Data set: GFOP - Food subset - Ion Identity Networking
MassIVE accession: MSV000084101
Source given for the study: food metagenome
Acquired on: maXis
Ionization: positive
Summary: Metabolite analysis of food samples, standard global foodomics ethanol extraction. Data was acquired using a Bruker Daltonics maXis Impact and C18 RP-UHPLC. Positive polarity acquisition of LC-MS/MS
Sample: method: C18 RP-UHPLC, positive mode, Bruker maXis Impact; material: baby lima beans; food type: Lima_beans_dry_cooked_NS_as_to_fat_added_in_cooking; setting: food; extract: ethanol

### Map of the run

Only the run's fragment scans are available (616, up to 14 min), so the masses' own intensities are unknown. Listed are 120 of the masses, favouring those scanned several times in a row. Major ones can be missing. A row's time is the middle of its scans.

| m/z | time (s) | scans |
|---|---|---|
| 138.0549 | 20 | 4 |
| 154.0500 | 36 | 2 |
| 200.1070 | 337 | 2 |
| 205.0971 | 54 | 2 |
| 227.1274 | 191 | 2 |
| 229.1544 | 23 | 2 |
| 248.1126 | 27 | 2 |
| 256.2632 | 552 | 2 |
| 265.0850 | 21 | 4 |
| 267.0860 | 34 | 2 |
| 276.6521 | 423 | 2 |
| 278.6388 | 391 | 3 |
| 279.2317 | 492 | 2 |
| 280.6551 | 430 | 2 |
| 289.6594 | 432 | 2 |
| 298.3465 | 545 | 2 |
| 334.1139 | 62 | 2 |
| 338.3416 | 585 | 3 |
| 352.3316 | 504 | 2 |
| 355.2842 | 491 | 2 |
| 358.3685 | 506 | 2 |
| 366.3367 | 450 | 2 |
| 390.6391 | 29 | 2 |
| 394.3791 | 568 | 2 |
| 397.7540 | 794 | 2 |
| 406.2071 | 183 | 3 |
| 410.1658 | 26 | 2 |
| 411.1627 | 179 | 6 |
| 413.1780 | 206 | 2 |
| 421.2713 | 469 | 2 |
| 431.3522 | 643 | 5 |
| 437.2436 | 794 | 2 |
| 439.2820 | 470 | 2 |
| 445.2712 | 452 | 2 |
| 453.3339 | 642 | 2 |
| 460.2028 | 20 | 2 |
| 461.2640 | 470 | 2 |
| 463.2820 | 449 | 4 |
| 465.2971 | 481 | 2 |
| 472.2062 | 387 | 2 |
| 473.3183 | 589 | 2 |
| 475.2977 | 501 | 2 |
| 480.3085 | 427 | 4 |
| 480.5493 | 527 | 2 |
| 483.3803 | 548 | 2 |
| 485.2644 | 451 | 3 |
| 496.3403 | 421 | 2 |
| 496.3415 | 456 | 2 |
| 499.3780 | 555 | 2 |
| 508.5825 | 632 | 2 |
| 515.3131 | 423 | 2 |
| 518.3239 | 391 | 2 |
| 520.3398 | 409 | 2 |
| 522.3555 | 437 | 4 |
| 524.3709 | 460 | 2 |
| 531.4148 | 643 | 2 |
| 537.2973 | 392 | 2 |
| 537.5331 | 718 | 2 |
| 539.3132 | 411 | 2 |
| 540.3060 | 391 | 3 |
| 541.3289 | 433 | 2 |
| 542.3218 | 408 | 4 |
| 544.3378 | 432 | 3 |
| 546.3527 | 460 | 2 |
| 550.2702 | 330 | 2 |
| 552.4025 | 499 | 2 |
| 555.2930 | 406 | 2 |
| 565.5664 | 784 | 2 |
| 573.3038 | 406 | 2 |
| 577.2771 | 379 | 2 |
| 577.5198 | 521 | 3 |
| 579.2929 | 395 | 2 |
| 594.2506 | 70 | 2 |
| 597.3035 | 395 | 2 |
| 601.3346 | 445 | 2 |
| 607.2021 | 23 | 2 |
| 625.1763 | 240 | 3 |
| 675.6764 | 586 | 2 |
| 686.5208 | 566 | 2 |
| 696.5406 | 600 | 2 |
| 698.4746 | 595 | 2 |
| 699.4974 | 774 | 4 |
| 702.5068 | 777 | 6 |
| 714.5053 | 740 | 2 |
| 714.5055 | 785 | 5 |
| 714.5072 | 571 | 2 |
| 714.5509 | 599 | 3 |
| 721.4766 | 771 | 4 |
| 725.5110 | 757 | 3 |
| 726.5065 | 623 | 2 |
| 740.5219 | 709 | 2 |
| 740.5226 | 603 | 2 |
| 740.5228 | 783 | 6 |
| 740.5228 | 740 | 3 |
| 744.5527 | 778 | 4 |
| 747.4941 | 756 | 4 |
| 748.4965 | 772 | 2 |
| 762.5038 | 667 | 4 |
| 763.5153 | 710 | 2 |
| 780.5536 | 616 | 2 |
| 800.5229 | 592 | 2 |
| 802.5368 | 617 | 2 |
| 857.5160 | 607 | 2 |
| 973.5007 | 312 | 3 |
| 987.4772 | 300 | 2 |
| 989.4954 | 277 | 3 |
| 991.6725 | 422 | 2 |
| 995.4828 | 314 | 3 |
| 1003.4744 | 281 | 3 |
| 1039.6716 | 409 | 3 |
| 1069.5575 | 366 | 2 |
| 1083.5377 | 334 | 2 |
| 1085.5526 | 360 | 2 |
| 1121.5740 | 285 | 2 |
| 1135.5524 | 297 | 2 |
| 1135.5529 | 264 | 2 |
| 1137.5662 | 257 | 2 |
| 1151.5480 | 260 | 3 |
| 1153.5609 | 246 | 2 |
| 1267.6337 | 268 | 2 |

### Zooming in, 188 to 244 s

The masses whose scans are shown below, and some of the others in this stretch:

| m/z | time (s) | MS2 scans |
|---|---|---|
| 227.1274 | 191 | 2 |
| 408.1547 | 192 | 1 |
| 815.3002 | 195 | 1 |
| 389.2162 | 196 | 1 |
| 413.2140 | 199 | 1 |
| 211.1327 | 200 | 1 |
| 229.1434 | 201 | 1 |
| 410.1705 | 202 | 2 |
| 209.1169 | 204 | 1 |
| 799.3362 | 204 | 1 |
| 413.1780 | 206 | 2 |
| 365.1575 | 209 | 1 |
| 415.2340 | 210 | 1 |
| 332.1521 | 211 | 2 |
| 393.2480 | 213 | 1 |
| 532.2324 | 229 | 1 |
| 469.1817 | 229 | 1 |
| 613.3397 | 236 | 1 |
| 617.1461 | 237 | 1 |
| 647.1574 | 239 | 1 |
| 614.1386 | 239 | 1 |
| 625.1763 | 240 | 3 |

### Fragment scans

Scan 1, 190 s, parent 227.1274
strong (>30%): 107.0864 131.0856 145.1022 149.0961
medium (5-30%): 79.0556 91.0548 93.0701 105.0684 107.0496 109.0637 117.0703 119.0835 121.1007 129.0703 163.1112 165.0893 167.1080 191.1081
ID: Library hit: 12-hydroxyjasmonic acid; C12H18O4; [M+H]+; C(C=CCC1C(=O)CCC1CC(=O)O)CO. Belongs to Fatty Acyls.
Peaks: 91.0548 C7H7+ | 93.0701 C7H9+ | 107.0496 C7H7O+ | 107.0864 C8H11+ | 117.0703 C9H9+ | 121.1007 C9H13+ | 129.0703 C10H9+ | 131.0856 C10H11+ | 145.1022 C11H13+ | 149.0961 C10H13O+ | 163.1112 C11H15O+

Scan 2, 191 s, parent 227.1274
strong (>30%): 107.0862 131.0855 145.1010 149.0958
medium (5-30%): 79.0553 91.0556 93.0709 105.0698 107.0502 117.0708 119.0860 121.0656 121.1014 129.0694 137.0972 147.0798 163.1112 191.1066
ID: Putatively 12-hydroxyjasmonic acid (C12H18O4, [M+H]+): O=C(O)CC1CCC(=O)C1CC=CCCO Regioisomers cannot be ruled out by MS2. (Fatty Acyls).
Peaks: 79.0553 C6H7+ | 93.0709 C7H9+ | 105.0698 C8H9+ | 107.0502 C7H7O+ | 107.0862 C8H11+ | 117.0708 C9H9+ | 119.0860 C9H11+ | 121.0656 C8H9O+ | 121.1014 C9H13+ | 129.0694 C10H9+ | 131.0855 C10H11+ | 137.0972 C9H13O+ | 145.1010 C11H13+ | 147.0798 C10H11O+ | 149.0958 C10H13O+ | 163.1112 C11H15O+ | 191.1066 C12H15O2+

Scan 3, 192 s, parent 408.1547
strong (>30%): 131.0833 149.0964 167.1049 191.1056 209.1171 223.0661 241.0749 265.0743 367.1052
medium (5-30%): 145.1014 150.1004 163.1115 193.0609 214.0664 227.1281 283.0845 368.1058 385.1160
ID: By mass alone: 149.0964 C10H13O+, 145.1014 C11H13+. Formula: undetermined. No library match.

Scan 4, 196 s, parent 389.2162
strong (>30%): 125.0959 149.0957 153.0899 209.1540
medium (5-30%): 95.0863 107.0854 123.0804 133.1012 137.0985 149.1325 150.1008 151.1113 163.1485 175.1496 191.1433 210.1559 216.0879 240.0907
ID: Ion C19H33O8+, likely [M+H]+ of C19H32O8; structure open. Class: Fatty Acyls.
Peaks: 95.0863 C7H11+ | 107.0854 C8H11+ | 123.0804 C8H11O+ | 125.0959 C8H13O+ | 133.1012 C10H13+ | 149.0957 C10H13O+ | 149.1325 C11H17+ | 151.1113 C10H15O+ | 163.1485 C12H19+ | 191.1433 C13H19O+ | 209.1540 C13H21O2+

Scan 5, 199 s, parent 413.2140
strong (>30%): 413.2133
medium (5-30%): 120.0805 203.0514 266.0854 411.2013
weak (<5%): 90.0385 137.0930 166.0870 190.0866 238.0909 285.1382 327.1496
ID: By mass alone: 166.0870 C9H12NO2+, 120.0805 C8H10N+. Commonly read as 120.0805 (phenylalanine immonium), though other structures fit. Formula: undetermined. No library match.

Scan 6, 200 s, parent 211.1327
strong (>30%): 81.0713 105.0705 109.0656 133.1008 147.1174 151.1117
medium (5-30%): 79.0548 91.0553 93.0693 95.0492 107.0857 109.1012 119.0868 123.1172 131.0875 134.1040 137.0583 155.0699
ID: [M+H]+, C12H18O3, CCC=CCC1C(=O)CCC1CC(=O)O, Jasmonic acid [level 2]. (Lipids and lipid-like molecules / Fatty Acyls).
Peaks: 79.0548 C6H7+ | 93.0693 C7H9+ | 95.0492 C6H7O+ | 105.0705 C8H9+ | 107.0857 C8H11+ | 109.0656 C7H9O+ | 109.1012 C8H13+ | 123.1172 C9H15+ | 133.1008 C10H13+ | 147.1174 C11H15+ | 151.1117 C10H15O+ (piece *C1CCC(=O)C1CC=CCC) | 155.0699 C8H11O3+ (piece *CC1C(=O)CCC1CC(=O)O)

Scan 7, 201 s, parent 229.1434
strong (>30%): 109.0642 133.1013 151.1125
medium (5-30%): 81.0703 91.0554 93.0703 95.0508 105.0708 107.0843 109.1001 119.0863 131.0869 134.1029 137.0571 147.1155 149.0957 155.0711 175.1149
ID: Ion C12H21O4+, likely [M+H]+ of C12H20O4; structure open.
Structure candidates for C12H20O4 [M+H]+, most likely first: 11-hydroxy-9,10-dihydrojasmonic acid, CC(O)CCCC1C(=O)CCC1CC(=O)O (0.09) | 12-hydroxy-9,10-dihydrojasmonic acid, O=C(O)CC1CCC(=O)C1CCCCCO (0.06) | CCC(O)CCC1C(=O)CCC1CC(=O)O (in silico) (0.03) | not listed (0.82)
Peaks: 81.0703 C6H9+ | 93.0703 C7H9+ | 105.0708 C8H9+ | 109.0642 C7H9O+ | 119.0863 C9H11+ | 133.1013 C10H13+ | 149.0957 C10H13O+ | 151.1125 C10H15O+ | 155.0711 C8H11O3+

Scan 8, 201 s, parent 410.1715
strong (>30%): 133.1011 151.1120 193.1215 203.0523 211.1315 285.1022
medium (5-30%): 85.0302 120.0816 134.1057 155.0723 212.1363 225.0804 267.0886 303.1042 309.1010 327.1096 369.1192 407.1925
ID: By mass alone: 151.1120 C10H15O+, 133.1011 C10H13+. Formula: undetermined. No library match.

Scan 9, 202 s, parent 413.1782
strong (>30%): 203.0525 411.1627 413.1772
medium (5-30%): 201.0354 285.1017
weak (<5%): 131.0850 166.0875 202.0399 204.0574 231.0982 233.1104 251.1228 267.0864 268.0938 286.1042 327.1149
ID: Ion C18H30NaO9+, likely [M+Na]+ of C18H30O9; structure open.

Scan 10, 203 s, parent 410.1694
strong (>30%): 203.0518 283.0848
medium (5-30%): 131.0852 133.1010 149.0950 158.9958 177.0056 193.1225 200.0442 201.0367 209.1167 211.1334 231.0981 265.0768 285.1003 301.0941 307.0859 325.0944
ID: By mass alone: 133.1010 C10H13+, 131.0852 C10H11+. Formula: undetermined. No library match.

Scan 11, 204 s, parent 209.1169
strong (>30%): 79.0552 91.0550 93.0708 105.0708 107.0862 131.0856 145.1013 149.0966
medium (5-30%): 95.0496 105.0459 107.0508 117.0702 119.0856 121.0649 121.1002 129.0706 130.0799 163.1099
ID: Composition C12H17O3+; not identified further.
Peaks: 79.0552 C6H7+ | 91.0550 C7H7+ | 93.0708 C7H9+ | 95.0496 C6H7O+ | 105.0708 C8H9+ | 107.0862 C8H11+ | 117.0702 C9H9+ | 119.0856 C9H11+ | 121.0649 C8H9O+ | 129.0706 C10H9+ | 131.0856 C10H11+ | 145.1013 C11H13+ | 149.0966 C10H13O+

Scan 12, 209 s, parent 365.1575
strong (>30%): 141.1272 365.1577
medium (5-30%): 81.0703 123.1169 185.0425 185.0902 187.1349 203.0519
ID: Tentative composition C17H26NaO7+.
Peaks: 81.0703 C6H9+ | 123.1169 C9H15+ | 141.1272 C9H17O+ | 185.0425 C6H10NaO5+ | 203.0519 C6H12NaO6+ | 365.1577 C17H26NaO7+ (precursor)

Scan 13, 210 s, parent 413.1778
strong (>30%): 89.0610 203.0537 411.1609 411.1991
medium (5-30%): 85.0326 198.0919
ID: Composition C18H30NaO9+; not identified further. This scan alone may not settle the call.

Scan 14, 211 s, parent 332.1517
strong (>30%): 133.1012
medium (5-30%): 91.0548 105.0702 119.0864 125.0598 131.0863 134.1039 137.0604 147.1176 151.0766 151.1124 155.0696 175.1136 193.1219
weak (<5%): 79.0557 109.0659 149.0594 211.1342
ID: Composition C15H26NO5S+; not identified further. This scan alone may not settle the call.
Peaks: 91.0548 C7H7+ | 105.0702 C8H9+ | 109.0659 C7H9O+ | 119.0864 C9H11+ | 125.0598 C7H9O2+ | 131.0863 C10H11+ | 133.1012 C10H13+ | 137.0604 C8H9O2+ | 147.1176 C11H15+ | 151.1124 C10H15O+ | 155.0696 C8H11O3+ | 193.1219 C12H17O2+

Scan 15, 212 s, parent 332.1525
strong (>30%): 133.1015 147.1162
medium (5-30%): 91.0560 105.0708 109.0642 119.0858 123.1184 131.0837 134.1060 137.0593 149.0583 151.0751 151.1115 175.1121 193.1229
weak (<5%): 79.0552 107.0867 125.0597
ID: Composition C15H26NO5S+; not identified further.
Peaks: 79.0552 C6H7+ | 105.0708 C8H9+ | 109.0642 C7H9O+ | 119.0858 C9H11+ | 125.0597 C7H9O2+ | 133.1015 C10H13+ | 137.0593 C8H9O2+ | 147.1162 C11H15+ | 151.0751 C9H11O2+ | 151.1115 C10H15O+ | 175.1121 C12H15O+ | 193.1229 C12H17O2+

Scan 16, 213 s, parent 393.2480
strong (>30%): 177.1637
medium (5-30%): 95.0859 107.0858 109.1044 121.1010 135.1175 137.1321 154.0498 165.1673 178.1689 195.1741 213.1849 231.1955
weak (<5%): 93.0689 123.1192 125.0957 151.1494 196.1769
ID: Ion C19H37O8+, likely [M+H]+ of C19H36O8; structure open. Class: Prenol lipids.
Peaks: 95.0859 C7H11+ | 107.0858 C8H11+ | 121.1010 C9H13+ | 135.1175 C10H15+ | 137.1321 C10H17+ | 177.1637 C13H21+ | 195.1741 C13H23O+ | 213.1849 C13H25O2+ | 231.1955 C13H27O3+

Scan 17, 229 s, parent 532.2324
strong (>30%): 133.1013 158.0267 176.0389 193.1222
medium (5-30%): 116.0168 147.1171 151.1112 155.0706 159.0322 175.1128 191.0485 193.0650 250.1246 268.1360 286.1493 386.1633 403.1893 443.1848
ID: Precursor loses C5H7NO3 to 403.1893. By mass alone: 155.0706 C8H11O3+, 147.1171 C11H15+, 133.1013 C10H13+. Formula: undetermined. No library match.

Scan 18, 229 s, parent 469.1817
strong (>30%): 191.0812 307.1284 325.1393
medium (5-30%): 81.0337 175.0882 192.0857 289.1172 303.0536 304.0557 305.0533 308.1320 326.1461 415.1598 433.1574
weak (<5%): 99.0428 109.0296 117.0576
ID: Tentative composition C21H29N2O10+. This scan alone may not settle the call.
Peaks: 81.0337 C5H5O+ | 191.0812 C10H11N2O2+ | 307.1284 C15H19N2O5+ | 325.1393 C15H21N2O6+ | 326.1461 C12H24NO9+ | 415.1598 C19H27O10+

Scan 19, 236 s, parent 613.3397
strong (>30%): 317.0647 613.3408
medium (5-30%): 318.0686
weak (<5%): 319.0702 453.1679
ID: [M+Na]+ of C26H54O14, probably HO-PEG13-OH, OCCOCCOCCOCCOCCOCCOCCOCCOCCOCCOCCOCCOCCO. Another ion of the same compound would help confirm this.

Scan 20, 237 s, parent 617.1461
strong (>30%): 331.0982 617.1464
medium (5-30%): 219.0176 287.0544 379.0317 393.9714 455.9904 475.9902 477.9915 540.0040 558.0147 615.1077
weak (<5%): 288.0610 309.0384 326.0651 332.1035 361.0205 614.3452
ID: Ion C27H30NaO15+, likely [M+Na]+ of C27H30O15; structure open.

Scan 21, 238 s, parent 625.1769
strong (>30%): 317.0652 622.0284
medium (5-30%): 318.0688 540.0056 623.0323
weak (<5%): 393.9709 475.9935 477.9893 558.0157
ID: Composition C28H33O16+; not identified further.

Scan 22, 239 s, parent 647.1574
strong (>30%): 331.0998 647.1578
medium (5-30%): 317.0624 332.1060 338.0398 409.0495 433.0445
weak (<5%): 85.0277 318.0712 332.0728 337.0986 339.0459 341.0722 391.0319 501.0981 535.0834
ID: Ion C28H32NaO16+, likely [M+Na]+ of C28H32O16; structure open. Class: Flavonoids.
Structure candidates for C28H32O16 [M+Na]+, most likely first: Isorhamnetin 3-O-neohesperidoside, COc1cc(-c2oc3cc(O)cc(O)c3c(=O)c2OC2OC(CO)C(O)C(O)C2OC2OC(C)C(O)C(O)C2O)ccc1O (0.06) | 7-O-Methylrutin, COc1cc(O)c2c(=O)c(OC3OC(COC4OC(C)C(O)C(O)C4O)C(O)C(O)C3O)c(-c3ccc(O)c(O)c3)oc2c1 (0.04) | not listed (0.90)
Peaks: 85.0277 C4H5O2+ | 317.0624 C14H14NaO7+ | 331.0998 C12H20NaO9+ | 338.0398 C16H11NaO7+• | 341.0722 C11H17O12+ | 647.1578 C28H32NaO16+ (precursor)

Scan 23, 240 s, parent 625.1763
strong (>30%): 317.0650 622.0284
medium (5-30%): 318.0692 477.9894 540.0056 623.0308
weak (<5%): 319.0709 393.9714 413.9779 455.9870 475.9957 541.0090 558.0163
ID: Comes out with scan 22, and together they fit one molecule, C28H32O16, as [M+Na]+ there and [M+H]+ here. So this ion is probably C28H33O16+.

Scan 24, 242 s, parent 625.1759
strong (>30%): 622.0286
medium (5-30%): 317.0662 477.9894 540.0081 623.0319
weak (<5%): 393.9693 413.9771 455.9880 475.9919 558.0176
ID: Appears at about the same time as scan 22, and the two masses fit one molecule, C28H32O16, as [M+Na]+ there and [M+H]+ here. The ion is then C28H33O16+.

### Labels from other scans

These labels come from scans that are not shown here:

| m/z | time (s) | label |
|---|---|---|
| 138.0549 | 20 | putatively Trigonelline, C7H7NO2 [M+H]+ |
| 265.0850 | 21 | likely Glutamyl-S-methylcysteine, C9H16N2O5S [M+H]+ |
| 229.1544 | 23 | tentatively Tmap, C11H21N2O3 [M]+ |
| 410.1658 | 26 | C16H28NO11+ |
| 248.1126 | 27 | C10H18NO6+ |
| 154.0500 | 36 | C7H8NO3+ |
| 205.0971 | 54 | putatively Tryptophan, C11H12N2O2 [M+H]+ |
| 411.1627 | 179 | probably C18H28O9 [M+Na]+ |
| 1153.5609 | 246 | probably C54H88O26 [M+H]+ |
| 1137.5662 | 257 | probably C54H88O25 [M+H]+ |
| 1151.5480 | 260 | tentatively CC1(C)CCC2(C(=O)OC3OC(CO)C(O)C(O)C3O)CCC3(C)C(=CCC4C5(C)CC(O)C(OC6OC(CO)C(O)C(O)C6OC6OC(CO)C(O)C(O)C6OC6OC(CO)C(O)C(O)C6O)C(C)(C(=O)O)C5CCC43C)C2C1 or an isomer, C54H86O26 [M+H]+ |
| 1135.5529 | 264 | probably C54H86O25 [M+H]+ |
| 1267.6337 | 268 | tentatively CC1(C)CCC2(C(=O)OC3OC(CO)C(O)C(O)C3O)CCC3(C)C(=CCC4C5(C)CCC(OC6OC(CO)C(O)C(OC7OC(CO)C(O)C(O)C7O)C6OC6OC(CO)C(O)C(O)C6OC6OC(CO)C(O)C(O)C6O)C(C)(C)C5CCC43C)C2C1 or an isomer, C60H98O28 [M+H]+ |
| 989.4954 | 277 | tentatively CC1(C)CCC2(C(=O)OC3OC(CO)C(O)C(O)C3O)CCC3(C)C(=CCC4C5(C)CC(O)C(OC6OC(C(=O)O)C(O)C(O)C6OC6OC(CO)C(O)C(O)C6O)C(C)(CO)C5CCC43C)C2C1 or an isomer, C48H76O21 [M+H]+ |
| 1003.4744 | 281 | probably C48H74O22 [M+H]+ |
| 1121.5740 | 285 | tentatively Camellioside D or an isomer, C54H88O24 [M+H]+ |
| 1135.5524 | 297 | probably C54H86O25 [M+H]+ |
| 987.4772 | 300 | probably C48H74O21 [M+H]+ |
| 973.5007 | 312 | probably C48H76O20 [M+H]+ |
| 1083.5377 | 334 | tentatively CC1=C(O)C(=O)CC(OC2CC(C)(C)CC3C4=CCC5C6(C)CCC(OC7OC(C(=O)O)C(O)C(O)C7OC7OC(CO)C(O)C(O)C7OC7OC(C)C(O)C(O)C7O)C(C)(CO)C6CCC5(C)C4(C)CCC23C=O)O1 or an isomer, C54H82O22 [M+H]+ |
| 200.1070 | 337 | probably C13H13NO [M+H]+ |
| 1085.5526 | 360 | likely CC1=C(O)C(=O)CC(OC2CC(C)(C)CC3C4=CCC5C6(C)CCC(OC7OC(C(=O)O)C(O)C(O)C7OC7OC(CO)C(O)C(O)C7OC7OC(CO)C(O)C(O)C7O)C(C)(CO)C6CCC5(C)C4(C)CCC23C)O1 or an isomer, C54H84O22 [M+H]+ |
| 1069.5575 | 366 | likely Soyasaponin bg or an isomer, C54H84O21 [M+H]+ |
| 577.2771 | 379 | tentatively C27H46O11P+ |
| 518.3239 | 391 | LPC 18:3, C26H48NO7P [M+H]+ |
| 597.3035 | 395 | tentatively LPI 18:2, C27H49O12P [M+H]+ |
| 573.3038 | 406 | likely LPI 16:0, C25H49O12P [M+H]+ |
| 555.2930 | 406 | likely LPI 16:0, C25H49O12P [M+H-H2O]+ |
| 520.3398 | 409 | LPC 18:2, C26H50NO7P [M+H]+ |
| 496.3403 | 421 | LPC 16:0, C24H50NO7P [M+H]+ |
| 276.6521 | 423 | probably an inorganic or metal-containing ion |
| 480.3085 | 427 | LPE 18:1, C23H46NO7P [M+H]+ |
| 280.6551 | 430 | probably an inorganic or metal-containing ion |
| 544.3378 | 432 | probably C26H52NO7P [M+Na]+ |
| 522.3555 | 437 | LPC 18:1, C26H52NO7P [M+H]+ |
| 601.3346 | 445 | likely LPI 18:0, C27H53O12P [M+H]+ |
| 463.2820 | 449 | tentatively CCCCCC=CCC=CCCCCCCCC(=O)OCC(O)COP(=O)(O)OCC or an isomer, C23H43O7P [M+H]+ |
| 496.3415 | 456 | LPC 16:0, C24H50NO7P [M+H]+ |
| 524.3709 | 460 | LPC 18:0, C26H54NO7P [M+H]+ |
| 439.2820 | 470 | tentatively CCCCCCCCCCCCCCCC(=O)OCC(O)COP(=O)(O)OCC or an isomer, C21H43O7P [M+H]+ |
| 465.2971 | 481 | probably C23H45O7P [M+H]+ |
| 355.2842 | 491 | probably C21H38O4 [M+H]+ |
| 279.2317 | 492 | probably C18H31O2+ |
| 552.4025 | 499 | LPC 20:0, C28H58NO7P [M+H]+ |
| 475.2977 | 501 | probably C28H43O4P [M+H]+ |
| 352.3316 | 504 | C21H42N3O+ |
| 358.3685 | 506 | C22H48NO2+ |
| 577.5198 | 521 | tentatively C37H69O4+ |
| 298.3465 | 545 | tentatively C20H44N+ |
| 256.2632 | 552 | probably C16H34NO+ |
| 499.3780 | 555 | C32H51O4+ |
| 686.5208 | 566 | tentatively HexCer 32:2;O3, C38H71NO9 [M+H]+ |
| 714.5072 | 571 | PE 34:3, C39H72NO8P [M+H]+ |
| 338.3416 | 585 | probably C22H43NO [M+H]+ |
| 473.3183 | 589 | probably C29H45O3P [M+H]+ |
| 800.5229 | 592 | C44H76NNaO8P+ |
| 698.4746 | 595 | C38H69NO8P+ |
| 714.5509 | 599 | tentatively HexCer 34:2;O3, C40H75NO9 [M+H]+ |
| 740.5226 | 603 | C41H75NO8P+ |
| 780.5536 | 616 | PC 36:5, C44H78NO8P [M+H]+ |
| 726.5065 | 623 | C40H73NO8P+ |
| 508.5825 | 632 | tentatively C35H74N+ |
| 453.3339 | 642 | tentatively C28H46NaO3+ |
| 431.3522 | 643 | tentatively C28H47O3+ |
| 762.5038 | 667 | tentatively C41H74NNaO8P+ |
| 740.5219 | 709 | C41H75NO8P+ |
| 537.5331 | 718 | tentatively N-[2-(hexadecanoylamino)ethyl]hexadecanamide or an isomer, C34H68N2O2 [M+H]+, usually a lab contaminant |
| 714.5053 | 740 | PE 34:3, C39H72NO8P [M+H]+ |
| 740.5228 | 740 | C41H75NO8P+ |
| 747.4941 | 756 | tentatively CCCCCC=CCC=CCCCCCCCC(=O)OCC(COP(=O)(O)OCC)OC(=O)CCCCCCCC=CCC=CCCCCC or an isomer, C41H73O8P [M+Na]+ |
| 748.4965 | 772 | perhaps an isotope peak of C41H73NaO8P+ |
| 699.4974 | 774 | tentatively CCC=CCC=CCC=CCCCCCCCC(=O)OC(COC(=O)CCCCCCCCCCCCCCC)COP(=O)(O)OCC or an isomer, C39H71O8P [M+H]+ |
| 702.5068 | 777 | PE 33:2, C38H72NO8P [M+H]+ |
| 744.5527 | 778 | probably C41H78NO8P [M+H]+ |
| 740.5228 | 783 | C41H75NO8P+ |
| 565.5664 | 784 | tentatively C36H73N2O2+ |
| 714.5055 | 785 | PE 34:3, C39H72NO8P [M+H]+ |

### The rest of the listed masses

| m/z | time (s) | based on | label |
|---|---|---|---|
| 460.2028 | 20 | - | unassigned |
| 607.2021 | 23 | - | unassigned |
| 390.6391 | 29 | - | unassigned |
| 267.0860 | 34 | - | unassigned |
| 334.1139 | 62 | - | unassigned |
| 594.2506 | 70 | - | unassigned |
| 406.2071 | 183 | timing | probably [M+NH4]+ of the molecule that gives 411.1627 (C18H28O9) |
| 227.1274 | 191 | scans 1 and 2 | putatively 12-hydroxyjasmonic acid, C12H18O4 [M+H]+ |
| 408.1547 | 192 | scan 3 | unassigned |
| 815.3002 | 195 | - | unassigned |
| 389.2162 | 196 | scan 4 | probably C19H32O8 [M+H]+ |
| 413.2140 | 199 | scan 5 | unassigned |
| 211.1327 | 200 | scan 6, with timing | putatively Jasmonic acid, C12H18O3 [M+H]+, though it may just be [M+H-H2O]+ of the molecule that gives 229.1434 (C12H20O4) |
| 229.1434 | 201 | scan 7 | probably C12H20O4 [M+H]+ |
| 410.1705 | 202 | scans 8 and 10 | unassigned |
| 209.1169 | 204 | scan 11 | C12H17O3+ |
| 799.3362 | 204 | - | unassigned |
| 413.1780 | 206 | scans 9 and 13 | probably C18H30O9 [M+Na]+ |
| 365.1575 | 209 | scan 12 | tentatively C17H26NaO7+ |
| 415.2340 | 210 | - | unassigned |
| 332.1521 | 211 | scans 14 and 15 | probably C15H26NO5S+ |
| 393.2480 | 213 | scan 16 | probably C19H36O8 [M+H]+ |
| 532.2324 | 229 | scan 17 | unassigned |
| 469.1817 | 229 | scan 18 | tentatively C21H29N2O10+ |
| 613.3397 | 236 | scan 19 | likely HO-PEG13-OH, C26H54O14 [M+Na]+, usually a lab contaminant |
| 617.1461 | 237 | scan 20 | probably C27H30O15 [M+Na]+ |
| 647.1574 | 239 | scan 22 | probably C28H32O16 [M+Na]+ |
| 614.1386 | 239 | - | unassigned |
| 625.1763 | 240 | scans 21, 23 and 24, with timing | probably [M+H]+ of the molecule that gives 647.1574 (C28H32O16) |
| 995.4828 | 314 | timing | probably [M+Na]+ of the molecule that gives 973.5007 (C48H76O20) |
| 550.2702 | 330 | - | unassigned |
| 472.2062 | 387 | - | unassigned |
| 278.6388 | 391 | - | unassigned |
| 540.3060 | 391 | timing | probably [M+Na]+ of the molecule that gives 518.3239 (LPC 18:3) |
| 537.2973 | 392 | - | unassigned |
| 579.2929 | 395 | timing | probably [M+H-H2O]+ of the molecule that gives 597.3035 (tentatively LPI 18:2) |
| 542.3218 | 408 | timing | probably [M+Na]+ of the molecule that gives 520.3398 (LPC 18:2) |
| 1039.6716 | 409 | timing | probably [2M+H]+ of the molecule that gives 520.3398 (LPC 18:2) |
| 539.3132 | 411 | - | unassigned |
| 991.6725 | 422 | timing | probably [2M+H]+ of the molecule that gives 496.3403 (LPC 16:0) |
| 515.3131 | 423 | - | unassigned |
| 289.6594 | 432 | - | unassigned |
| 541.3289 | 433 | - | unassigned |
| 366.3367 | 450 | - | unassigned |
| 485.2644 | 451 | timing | probably [M+Na]+ of the molecule that gives 463.2820 (tentatively CCCCCC=CCC=CCCCCCCCC(=O)OCC(O)COP(=O)(O)OCC or an isomer) |
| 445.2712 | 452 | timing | probably [M+H-H2O]+ of the molecule that gives 463.2820 (tentatively CCCCCC=CCC=CCCCCCCCC(=O)OCC(O)COP(=O)(O)OCC or an isomer) |
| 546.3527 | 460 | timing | probably [M+Na]+ of the molecule that gives 524.3709 (LPC 18:0) |
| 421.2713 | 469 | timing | probably [M+H-H2O]+ of the molecule that gives 439.2820 (tentatively CCCCCCCCCCCCCCCC(=O)OCC(O)COP(=O)(O)OCC or an isomer) |
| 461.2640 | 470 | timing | probably [M+Na]+ of the molecule that gives 439.2820 (tentatively CCCCCCCCCCCCCCCC(=O)OCC(O)COP(=O)(O)OCC or an isomer) |
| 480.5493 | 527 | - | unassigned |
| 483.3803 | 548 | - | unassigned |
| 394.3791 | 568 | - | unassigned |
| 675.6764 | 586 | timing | probably [2M+H]+ of the molecule that gives 338.3416 (C22H43NO) |
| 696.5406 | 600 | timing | probably [M+H-H2O]+ of the molecule that gives 714.5509 (tentatively HexCer 34:2;O3) |
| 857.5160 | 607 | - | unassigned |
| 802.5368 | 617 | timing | probably [M+Na]+ of the molecule that gives 780.5536 (PC 36:5) |
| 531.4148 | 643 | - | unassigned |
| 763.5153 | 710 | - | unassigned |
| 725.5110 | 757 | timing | probably [M+H]+ of the molecule that gives 747.4941 (C41H73O8P) |
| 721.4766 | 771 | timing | probably [M+Na]+ of the molecule that gives 699.4974 (C39H71O8P) |
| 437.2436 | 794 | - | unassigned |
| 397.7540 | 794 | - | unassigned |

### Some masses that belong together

- At 179 s, 2 masses probably come from one molecule, C18H28O9: 411.1627 [M+Na]+ and 406.2071 [M+NH4]+.
- At 239 s, 2 masses probably come from one molecule, C28H32O16: 647.1574 [M+Na]+ and 625.1763 [M+H]+.
- At 312 s, 2 masses probably come from one molecule, C48H76O20: 973.5007 [M+H]+ and 995.4828 [M+Na]+.
- At 391 s, 2 masses probably come from one molecule, LPC 18:3 (C26H48NO7P): 518.3239 [M+H]+ and 540.3060 [M+Na]+.
- At 395 s, 2 masses probably come from one molecule, tentatively LPI 18:2 (C27H49O12P): 597.3035 [M+H]+ and 579.2929 [M+H-H2O]+.
- At 409 s, 3 masses probably come from one molecule, LPC 18:2 (C26H50NO7P): 520.3398 [M+H]+, 542.3218 [M+Na]+ and 1039.6716 [2M+H]+.
- At 421 s, 2 masses probably come from one molecule, LPC 16:0 (C24H50NO7P): 496.3403 [M+H]+ and 991.6725 [2M+H]+.
- At 449 s, 3 masses probably come from one molecule, tentatively CCCCCC=CCC=CCCCCCCCC(=O)OCC(O)COP(=O)(O)OCC or an isomer (C23H43O7P): 463.2820 [M+H]+, 485.2644 [M+Na]+ and 445.2712 [M+H-H2O]+.
- At 460 s, 2 masses probably come from one molecule, LPC 18:0 (C26H54NO7P): 524.3709 [M+H]+ and 546.3527 [M+Na]+.
- At 470 s, 3 masses probably come from one molecule, tentatively CCCCCCCCCCCCCCCC(=O)OCC(O)COP(=O)(O)OCC or an isomer (C21H43O7P): 439.2820 [M+H]+, 461.2640 [M+Na]+ and 421.2713 [M+H-H2O]+.
- At 585 s, 2 masses probably come from one molecule, C22H43NO: 338.3416 [M+H]+ and 675.6764 [2M+H]+.
- At 599 s, 2 masses probably come from one molecule, tentatively HexCer 34:2;O3 (C40H75NO9): 714.5509 [M+H]+ and 696.5406 [M+H-H2O]+.
- At 616 s, 2 masses probably come from one molecule, PC 36:5 (C44H78NO8P): 780.5536 [M+H]+ and 802.5368 [M+Na]+.
- At 756 s, 2 masses probably come from one molecule, tentatively CCCCCC=CCC=CCCCCCCCC(=O)OCC(COP(=O)(O)OCC)OC(=O)CCCCCCCC=CCC=CCCCCC or an isomer (C41H73O8P): 747.4941 [M+Na]+ and 725.5110 [M+H]+.
- At 774 s, 2 masses probably come from one molecule, tentatively CCC=CCC=CCC=CCCCCCCCC(=O)OC(COC(=O)CCCCCCCCCCCCCCC)COP(=O)(O)OCC or an isomer (C39H71O8P): 699.4974 [M+H]+ and 721.4766 [M+Na]+.